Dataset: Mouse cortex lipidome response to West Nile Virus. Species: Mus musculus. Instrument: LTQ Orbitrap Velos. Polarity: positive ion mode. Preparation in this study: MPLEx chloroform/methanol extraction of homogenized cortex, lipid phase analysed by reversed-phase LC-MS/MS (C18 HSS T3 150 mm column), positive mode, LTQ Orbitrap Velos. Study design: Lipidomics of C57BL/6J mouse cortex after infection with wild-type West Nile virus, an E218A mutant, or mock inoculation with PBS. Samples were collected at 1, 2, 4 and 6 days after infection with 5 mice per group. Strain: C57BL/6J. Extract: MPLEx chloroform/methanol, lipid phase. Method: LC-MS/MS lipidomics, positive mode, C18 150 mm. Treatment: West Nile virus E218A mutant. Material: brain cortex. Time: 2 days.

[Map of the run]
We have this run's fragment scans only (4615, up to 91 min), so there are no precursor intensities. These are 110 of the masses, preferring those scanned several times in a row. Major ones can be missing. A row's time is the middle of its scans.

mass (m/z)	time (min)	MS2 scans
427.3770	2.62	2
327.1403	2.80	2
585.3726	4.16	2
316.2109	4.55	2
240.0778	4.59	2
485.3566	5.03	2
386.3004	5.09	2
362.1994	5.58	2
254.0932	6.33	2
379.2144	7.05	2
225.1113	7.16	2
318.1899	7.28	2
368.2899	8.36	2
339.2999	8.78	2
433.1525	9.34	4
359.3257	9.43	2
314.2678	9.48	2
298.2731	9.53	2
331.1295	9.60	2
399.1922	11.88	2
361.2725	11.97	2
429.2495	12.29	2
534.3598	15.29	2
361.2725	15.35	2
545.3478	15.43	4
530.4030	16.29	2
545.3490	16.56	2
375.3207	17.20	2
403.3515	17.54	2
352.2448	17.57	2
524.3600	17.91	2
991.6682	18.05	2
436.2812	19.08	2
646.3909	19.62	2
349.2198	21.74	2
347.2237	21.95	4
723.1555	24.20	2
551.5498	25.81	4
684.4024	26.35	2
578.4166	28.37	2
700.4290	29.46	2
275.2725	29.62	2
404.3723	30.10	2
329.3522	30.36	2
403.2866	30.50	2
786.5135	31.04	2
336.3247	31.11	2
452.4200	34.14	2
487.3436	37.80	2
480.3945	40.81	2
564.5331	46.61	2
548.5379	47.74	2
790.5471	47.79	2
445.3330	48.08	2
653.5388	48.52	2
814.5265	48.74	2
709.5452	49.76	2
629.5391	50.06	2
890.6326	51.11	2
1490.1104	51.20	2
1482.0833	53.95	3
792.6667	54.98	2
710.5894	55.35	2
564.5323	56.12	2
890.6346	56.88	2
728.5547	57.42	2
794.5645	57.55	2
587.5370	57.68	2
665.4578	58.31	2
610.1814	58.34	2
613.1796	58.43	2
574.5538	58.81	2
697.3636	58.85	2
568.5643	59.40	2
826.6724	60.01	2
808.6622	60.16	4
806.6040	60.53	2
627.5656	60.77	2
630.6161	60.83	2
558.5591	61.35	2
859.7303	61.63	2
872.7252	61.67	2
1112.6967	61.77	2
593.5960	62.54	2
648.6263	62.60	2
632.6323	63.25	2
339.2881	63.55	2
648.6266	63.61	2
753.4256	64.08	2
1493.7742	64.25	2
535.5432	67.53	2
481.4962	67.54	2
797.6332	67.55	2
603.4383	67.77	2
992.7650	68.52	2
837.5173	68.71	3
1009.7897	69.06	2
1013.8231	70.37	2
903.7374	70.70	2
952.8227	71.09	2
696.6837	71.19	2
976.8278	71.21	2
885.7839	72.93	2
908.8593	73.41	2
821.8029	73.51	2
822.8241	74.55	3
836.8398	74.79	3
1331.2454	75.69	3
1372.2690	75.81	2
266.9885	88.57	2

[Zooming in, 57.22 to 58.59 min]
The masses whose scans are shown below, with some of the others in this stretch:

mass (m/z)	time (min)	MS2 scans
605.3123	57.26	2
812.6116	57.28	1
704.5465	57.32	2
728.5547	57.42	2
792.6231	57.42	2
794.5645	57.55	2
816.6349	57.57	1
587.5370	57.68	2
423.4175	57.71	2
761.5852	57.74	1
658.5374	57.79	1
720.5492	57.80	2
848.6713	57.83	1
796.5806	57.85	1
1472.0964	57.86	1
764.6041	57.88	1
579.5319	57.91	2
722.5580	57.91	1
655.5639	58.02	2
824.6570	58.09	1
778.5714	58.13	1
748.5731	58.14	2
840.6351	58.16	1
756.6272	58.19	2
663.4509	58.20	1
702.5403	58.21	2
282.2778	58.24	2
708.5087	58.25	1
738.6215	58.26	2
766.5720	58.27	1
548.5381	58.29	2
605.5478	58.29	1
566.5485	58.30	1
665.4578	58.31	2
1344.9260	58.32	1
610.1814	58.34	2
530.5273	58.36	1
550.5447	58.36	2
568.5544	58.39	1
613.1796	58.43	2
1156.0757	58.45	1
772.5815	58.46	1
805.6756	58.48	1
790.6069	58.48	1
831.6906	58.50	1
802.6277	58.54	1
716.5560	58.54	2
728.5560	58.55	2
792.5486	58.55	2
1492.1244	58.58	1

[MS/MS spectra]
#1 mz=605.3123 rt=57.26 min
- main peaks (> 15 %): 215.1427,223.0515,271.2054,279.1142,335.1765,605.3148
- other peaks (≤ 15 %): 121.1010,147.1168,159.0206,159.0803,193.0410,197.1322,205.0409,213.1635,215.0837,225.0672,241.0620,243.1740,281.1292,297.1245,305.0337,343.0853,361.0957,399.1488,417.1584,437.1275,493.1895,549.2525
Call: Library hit: Bis (2,4-di-tert-butylphenyl) pentaerythritol diphosphite; C33H50O6P2; [M+H]+; c1cc(OP2OCC3(COP(Oc4ccc(C(C)(C)C)cc4C(C)(C)C)OC3)CO2)c(C(C)(C)C)cc1C(C)(C)C.
Annotated peaks: 605.3148 precursor; 335.1765 C19H28O3P+; 279.1142 C15H20O3P+; 271.2054 C19H27O+; 243.1740 C17H23O+; 223.0515 C11H12O3P+; 215.1427 C15H19O+; 213.1635 C16H21+; 159.0803 C11H11O+

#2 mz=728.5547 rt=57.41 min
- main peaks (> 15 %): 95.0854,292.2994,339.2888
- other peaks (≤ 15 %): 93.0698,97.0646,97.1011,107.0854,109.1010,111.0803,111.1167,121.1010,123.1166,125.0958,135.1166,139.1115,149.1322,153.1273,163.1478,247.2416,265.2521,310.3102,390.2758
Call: C41H79NO7P+; most likely C41H78NO7P as [M+H]+. No structure assigned.
Annotated peaks: 390.2758 C20H41NO4P+; 339.2888 C21H39O3+; 292.2994 C20H38N+; 265.2521 C18H33O+; 247.2416 C18H31+; 149.1322 C11H17+; 135.1166 C10H15+; 123.1166 C9H15+; 121.1010 C9H13+; 111.1167 C8H15+; 109.1010 C8H13+; 107.0854 C8H11+; 97.1011 C7H13+; 95.0854 C7H11+; 93.0698 C7H9+

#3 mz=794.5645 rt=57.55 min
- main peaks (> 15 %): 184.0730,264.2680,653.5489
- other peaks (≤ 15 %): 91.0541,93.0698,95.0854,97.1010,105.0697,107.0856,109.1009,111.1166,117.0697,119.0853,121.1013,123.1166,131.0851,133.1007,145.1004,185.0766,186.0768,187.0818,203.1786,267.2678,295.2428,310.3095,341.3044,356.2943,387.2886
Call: The ion is C45H81NO8P+.
Annotated peaks: 653.5489 C43H73O4+; 356.2943 C24H38NO+; 341.3044 C21H41O3+; 267.2678 C18H35O+; 264.2680 C18H34N+; 203.1786 C15H23+; 186.0768 C8H12NO4+; 184.0730 C5H15NO4P+; 133.1007 C10H13+; 131.0851 C10H11+; 119.0853 C9H11+; 109.1009 C8H13+; 105.0697 C8H9+; 97.1010 C7H13+; 95.0854 C7H11+; 93.0698 C7H9+; 91.0541 C7H7+

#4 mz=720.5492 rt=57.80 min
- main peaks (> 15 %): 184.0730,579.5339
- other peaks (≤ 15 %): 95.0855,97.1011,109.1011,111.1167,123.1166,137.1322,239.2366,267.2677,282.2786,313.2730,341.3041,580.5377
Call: The ion is C39H79NO8P+. Class: Glycerophospholipids.
Annotated peaks: 579.5339 C37H71O4+; 282.2786 C18H36NO+; 267.2677 C18H35O+; 239.2366 C16H31O+; 184.0730 C5H15NO4P+; 123.1166 C9H15+; 109.1011 C8H13+; 97.1011 C7H13+; 95.0855 C7H11+

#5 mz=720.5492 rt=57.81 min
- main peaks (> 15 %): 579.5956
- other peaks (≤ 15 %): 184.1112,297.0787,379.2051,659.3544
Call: Tentatively the lipid PE 34:0 (C39H78NO8P, [M+H]+). A better scan would help confirm this.
Annotated peaks: 184.1112 C13H14N+

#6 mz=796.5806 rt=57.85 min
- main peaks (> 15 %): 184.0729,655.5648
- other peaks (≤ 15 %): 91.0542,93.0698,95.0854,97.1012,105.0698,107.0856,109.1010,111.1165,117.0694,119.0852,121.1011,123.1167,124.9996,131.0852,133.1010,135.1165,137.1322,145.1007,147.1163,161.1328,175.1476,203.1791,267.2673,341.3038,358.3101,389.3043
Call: The ion is C45H83NO8P+.
Annotated peaks: 655.5648 C43H75O4+; 358.3101 C24H40NO+; 341.3038 C21H41O3+; 203.1791 C15H23+; 184.0729 C5H15NO4P+; 133.1010 C10H13+; 131.0852 C10H11+; 121.1011 C9H13+; 119.0852 C9H11+; 109.1010 C8H13+; 107.0856 C8H11+; 105.0698 C8H9+; 97.1012 C7H13+; 95.0854 C7H11+; 93.0698 C7H9+; 91.0542 C7H7+

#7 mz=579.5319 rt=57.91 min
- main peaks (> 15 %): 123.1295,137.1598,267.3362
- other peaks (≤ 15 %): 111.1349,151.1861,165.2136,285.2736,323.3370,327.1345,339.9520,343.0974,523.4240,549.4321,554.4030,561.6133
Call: The ion is C37H71O4+. A better scan would help confirm this.

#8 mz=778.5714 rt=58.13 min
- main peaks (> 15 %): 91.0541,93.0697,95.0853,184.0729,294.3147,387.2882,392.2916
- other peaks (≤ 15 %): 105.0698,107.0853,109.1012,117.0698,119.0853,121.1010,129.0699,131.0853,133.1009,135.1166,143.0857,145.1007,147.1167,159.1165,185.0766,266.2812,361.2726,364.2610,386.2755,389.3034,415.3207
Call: The ion is C45H81NO7P+. Class: Glycerophospholipids.
Annotated peaks: 415.3207 C27H43O3+; 392.2916 C20H43NO4P+; 389.3034 C25H41O3+; 387.2882 C25H39O3+; 364.2610 C18H39NO4P+; 361.2726 C23H37O3+; 294.3147 C20H40N+; 184.0729 C5H15NO4P+; 159.1165 C12H15+; 147.1167 C11H15+; 145.1007 C11H13+; 143.0857 C11H11+; 135.1166 C10H15+; 133.1009 C10H13+; 131.0853 C10H11+; 129.0699 C10H9+; 121.1010 C9H13+; 119.0853 C9H11+; 117.0698 C9H9+; 109.1012 C8H13+; 107.0853 C8H11+; 105.0698 C8H9+; 95.0853 C7H11+; 93.0697 C7H9+; 91.0541 C7H7+

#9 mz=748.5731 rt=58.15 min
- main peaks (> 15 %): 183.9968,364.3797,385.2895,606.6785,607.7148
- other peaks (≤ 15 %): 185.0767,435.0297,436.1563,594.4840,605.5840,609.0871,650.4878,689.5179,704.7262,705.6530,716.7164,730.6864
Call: Best ion formula, uncertain: C41H81NO8P+. What was isolated is the M+2 isotope of that ion.

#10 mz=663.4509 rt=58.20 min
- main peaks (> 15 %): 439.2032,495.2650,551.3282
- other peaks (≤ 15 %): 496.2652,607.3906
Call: [M+H]+, C42H63O4P, CC(C)(C)c1ccc(OP(=O)(Oc2ccc(C(C)(C)C)cc2C(C)(C)C)Oc2ccc(C(C)(C)C)cc2C(C)(C)C)c(C(C)(C)C)c1, Tris(2,4-di-tert-butylphenyl)phosphate [level 2].
Annotated peaks: 607.3906 C38H56O4P+; 551.3282 C34H48O4P+; 495.2650 C30H40O4P+; 439.2032 C26H32O4P+

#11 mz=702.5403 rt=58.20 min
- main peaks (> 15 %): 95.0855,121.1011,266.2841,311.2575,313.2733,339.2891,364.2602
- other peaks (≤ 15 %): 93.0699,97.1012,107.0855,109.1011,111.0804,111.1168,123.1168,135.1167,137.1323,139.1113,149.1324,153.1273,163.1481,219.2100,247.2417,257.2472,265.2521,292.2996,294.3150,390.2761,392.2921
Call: C39H77NO7P+; most likely C39H76NO7P as [M+H]+. No structure assigned.
Annotated peaks: 392.2921 C20H43NO4P+; 390.2761 C20H41NO4P+; 364.2602 C18H39NO4P+; 339.2891 C21H39O3+; 313.2733 C19H37O3+; 311.2575 C19H35O3+; 294.3150 C20H40N+; 292.2996 C20H38N+; 266.2841 C18H36N+; 265.2521 C18H33O+; 257.2472 C16H33O2+; 149.1324 C11H17+; 135.1167 C10H15+; 123.1168 C9H15+; 121.1011 C9H13+; 111.1168 C8H15+; 109.1011 C8H13+; 107.0855 C8H11+; 97.1012 C7H13+; 95.0855 C7H11+; 93.0699 C7H9+

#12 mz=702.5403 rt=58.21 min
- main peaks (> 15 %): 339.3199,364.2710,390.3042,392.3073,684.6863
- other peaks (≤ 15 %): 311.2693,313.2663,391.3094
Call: The ion is C39H77NO7P+. A better scan would help confirm this.

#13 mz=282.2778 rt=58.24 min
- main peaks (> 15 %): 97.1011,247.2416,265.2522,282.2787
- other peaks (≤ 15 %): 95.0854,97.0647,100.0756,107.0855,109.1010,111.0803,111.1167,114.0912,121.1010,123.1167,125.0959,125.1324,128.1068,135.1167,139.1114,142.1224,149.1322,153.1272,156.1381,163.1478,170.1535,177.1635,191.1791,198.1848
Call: The ion is C18H36NO+. Class: Fatty Acyls.
Annotated peaks: 282.2787 precursor; 265.2522 C18H33O+; 247.2416 C18H31+; 198.1848 C12H24NO+; 170.1535 C10H20NO+; 156.1381 C9H18NO+; 153.1272 C10H17O+; 149.1322 C11H17+; 142.1224 C8H16NO+; 139.1114 C9H15O+; 135.1167 C10H15+; 128.1068 C7H14NO+; 125.1324 C9H17+; 125.0959 C8H13O+; 123.1167 C9H15+; 121.1010 C9H13+; 114.0912 C6H12NO+; 111.1167 C8H15+; 111.0803 C7H11O+; 109.1010 C8H13+; 107.0855 C8H11+; 100.0756 C5H10NO+; 97.1011 C7H13+; 97.0647 C6H9O+; 95.0854 C7H11+

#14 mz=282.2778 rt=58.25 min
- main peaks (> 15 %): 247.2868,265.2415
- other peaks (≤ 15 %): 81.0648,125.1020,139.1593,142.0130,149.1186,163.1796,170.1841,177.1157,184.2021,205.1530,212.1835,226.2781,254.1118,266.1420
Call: The ion is C18H36NO+. A better scan would help confirm this.

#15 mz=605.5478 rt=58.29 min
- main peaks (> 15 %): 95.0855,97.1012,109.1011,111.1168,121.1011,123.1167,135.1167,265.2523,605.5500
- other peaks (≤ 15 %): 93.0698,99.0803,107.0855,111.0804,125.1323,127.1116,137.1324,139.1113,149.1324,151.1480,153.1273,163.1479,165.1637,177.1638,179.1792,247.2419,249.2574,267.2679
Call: C39H73O4+; most likely C39H74O5 as [M+H-H2O]+. No structure assigned.
Annotated peaks: 605.5500 precursor; 267.2679 C18H35O+; 265.2523 C18H33O+; 249.2574 C18H33+; 247.2419 C18H31+; 165.1637 C12H21+; 163.1479 C12H19+; 153.1273 C10H17O+; 151.1480 C11H19+; 149.1324 C11H17+; 137.1324 C10H17+; 135.1167 C10H15+; 125.1323 C9H17+; 123.1167 C9H15+; 121.1011 C9H13+; 111.1168 C8H15+; 109.1011 C8H13+; 107.0855 C8H11+; 97.1012 C7H13+; 95.0855 C7H11+; 93.0698 C7H9+

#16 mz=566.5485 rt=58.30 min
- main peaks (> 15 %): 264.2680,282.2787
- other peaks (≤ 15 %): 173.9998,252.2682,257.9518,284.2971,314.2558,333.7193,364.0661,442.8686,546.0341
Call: The fragments point to ceramide: Cer 18:1;O2/18:0, C36H71NO3, [M+H]+.
Annotated peaks: 282.2787 C18H36NO+; 264.2680 C18H34N+; 252.2682 C17H34N+

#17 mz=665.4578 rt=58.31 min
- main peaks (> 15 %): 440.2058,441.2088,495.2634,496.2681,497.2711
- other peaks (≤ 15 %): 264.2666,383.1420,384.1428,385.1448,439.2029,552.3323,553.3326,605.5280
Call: Best ion formula, uncertain: C42H64O4P+. What was isolated is the M+2 isotope of that ion.

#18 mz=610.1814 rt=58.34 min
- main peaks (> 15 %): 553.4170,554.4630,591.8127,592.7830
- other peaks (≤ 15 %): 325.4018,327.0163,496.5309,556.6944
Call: Likely siloxane background ion. A better scan would help confirm this.

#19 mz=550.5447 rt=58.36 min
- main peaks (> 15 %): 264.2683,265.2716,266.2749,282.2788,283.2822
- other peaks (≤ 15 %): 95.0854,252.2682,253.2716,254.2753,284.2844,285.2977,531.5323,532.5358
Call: The ion is C36H70NO2+. What was isolated is the M+2 isotope of that ion.

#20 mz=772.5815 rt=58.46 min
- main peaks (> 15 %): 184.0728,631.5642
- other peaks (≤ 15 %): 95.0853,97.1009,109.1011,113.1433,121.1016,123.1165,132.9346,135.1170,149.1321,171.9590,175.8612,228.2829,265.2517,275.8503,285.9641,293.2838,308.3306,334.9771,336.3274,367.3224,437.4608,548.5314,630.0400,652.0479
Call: The ion is C43H83NO8P+.
Annotated peaks: 631.5642 C41H75O4+; 308.3306 C21H42N+; 293.2838 C20H37O+; 265.2517 C18H33O+; 184.0728 C5H15NO4P+; 135.1170 C10H15+; 121.1016 C9H13+; 109.1011 C8H13+; 97.1009 C7H13+; 95.0853 C7H11+

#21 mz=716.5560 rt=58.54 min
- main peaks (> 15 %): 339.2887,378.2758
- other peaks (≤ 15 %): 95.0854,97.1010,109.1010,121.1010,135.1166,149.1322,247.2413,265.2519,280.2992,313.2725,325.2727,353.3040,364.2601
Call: C40H79NO7P+; most likely C40H78NO7P as [M+H]+. No structure assigned.
Annotated peaks: 378.2758 C19H41NO4P+; 353.3040 C22H41O3+; 339.2887 C21H39O3+; 325.2727 C20H37O3+; 280.2992 C19H38N+; 135.1166 C10H15+; 95.0854 C7H11+

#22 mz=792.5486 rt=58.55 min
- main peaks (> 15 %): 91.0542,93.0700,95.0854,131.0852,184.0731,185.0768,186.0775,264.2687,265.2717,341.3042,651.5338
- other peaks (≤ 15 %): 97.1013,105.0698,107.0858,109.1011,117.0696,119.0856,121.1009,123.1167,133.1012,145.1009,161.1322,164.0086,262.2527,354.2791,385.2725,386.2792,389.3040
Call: The ion is C45H79NO8P+.
Annotated peaks: 651.5338 C43H71O4+; 389.3040 C25H41O3+; 354.2791 C24H36NO+; 341.3042 C21H41O3+; 264.2687 C18H34N+; 262.2527 C18H32N+; 184.0731 C5H15NO4P+; 161.1322 C12H17+; 145.1009 C11H13+; 133.1012 C10H13+; 131.0852 C10H11+; 123.1167 C9H15+; 121.1009 C9H13+; 119.0856 C9H11+; 117.0696 C9H9+; 109.1011 C8H13+; 107.0858 C8H11+; 105.0698 C8H9+; 97.1013 C7H13+; 95.0854 C7H11+; 93.0700 C7H9+; 91.0542 C7H7+

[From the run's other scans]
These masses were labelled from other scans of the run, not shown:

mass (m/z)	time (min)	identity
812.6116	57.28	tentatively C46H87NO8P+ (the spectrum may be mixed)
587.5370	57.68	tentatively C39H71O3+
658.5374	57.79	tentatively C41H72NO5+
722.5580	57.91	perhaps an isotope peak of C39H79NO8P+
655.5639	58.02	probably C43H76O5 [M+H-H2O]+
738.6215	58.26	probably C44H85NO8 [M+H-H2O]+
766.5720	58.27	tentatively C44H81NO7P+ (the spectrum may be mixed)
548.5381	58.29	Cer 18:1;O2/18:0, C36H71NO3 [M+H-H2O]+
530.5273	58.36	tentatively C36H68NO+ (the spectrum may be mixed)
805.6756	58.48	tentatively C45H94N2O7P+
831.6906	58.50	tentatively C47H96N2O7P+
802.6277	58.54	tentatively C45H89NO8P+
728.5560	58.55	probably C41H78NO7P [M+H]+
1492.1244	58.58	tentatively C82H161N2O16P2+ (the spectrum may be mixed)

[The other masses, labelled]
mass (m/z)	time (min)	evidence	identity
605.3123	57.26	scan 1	putatively Bis (2,4-di-tert-butylphenyl) pentaerythritol diphosphite, C33H50O6P2 [M+H]+, usually a lab contaminant
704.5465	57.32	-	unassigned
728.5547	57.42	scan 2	probably C41H78NO7P [M+H]+
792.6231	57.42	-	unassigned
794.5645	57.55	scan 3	C45H81NO8P+
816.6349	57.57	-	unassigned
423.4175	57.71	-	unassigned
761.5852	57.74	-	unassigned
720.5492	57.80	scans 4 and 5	tentatively PE 34:0, C39H78NO8P [M+H]+
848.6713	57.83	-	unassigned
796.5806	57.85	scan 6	C45H83NO8P+
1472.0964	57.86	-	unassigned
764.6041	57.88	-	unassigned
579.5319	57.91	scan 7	probably C37H71O4+
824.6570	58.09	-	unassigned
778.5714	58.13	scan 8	C45H81NO7P+
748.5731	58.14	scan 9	perhaps an isotope peak of C41H81NO8P+
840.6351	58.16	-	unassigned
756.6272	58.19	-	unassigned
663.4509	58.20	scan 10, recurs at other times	putatively Tris(2,4-di-tert-butylphenyl)phosphate, C42H63O4P [M+H]+, usually a lab contaminant (perhaps background, or a peak's tail)
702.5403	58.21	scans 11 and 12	probably C39H76NO7P [M+H]+
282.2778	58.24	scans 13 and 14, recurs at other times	C18H36NO+ (perhaps background, or a peak's tail)
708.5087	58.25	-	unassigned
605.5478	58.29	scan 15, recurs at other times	probably C39H74O5 [M+H-H2O]+ (perhaps background, or a peak's tail)
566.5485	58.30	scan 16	Cer 18:1;O2/18:0, C36H71NO3 [M+H]+
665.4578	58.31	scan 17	perhaps an isotope peak of C42H64O4P+
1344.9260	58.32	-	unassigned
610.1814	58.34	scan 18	probably a siloxane background ion
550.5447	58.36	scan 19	perhaps an isotope peak of C36H70NO2+
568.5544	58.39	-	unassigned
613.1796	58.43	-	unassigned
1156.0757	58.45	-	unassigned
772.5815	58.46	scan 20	C43H83NO8P+
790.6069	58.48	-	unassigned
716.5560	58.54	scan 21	probably C40H78NO7P [M+H]+
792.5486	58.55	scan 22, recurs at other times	C45H79NO8P+ (perhaps background, or a peak's tail)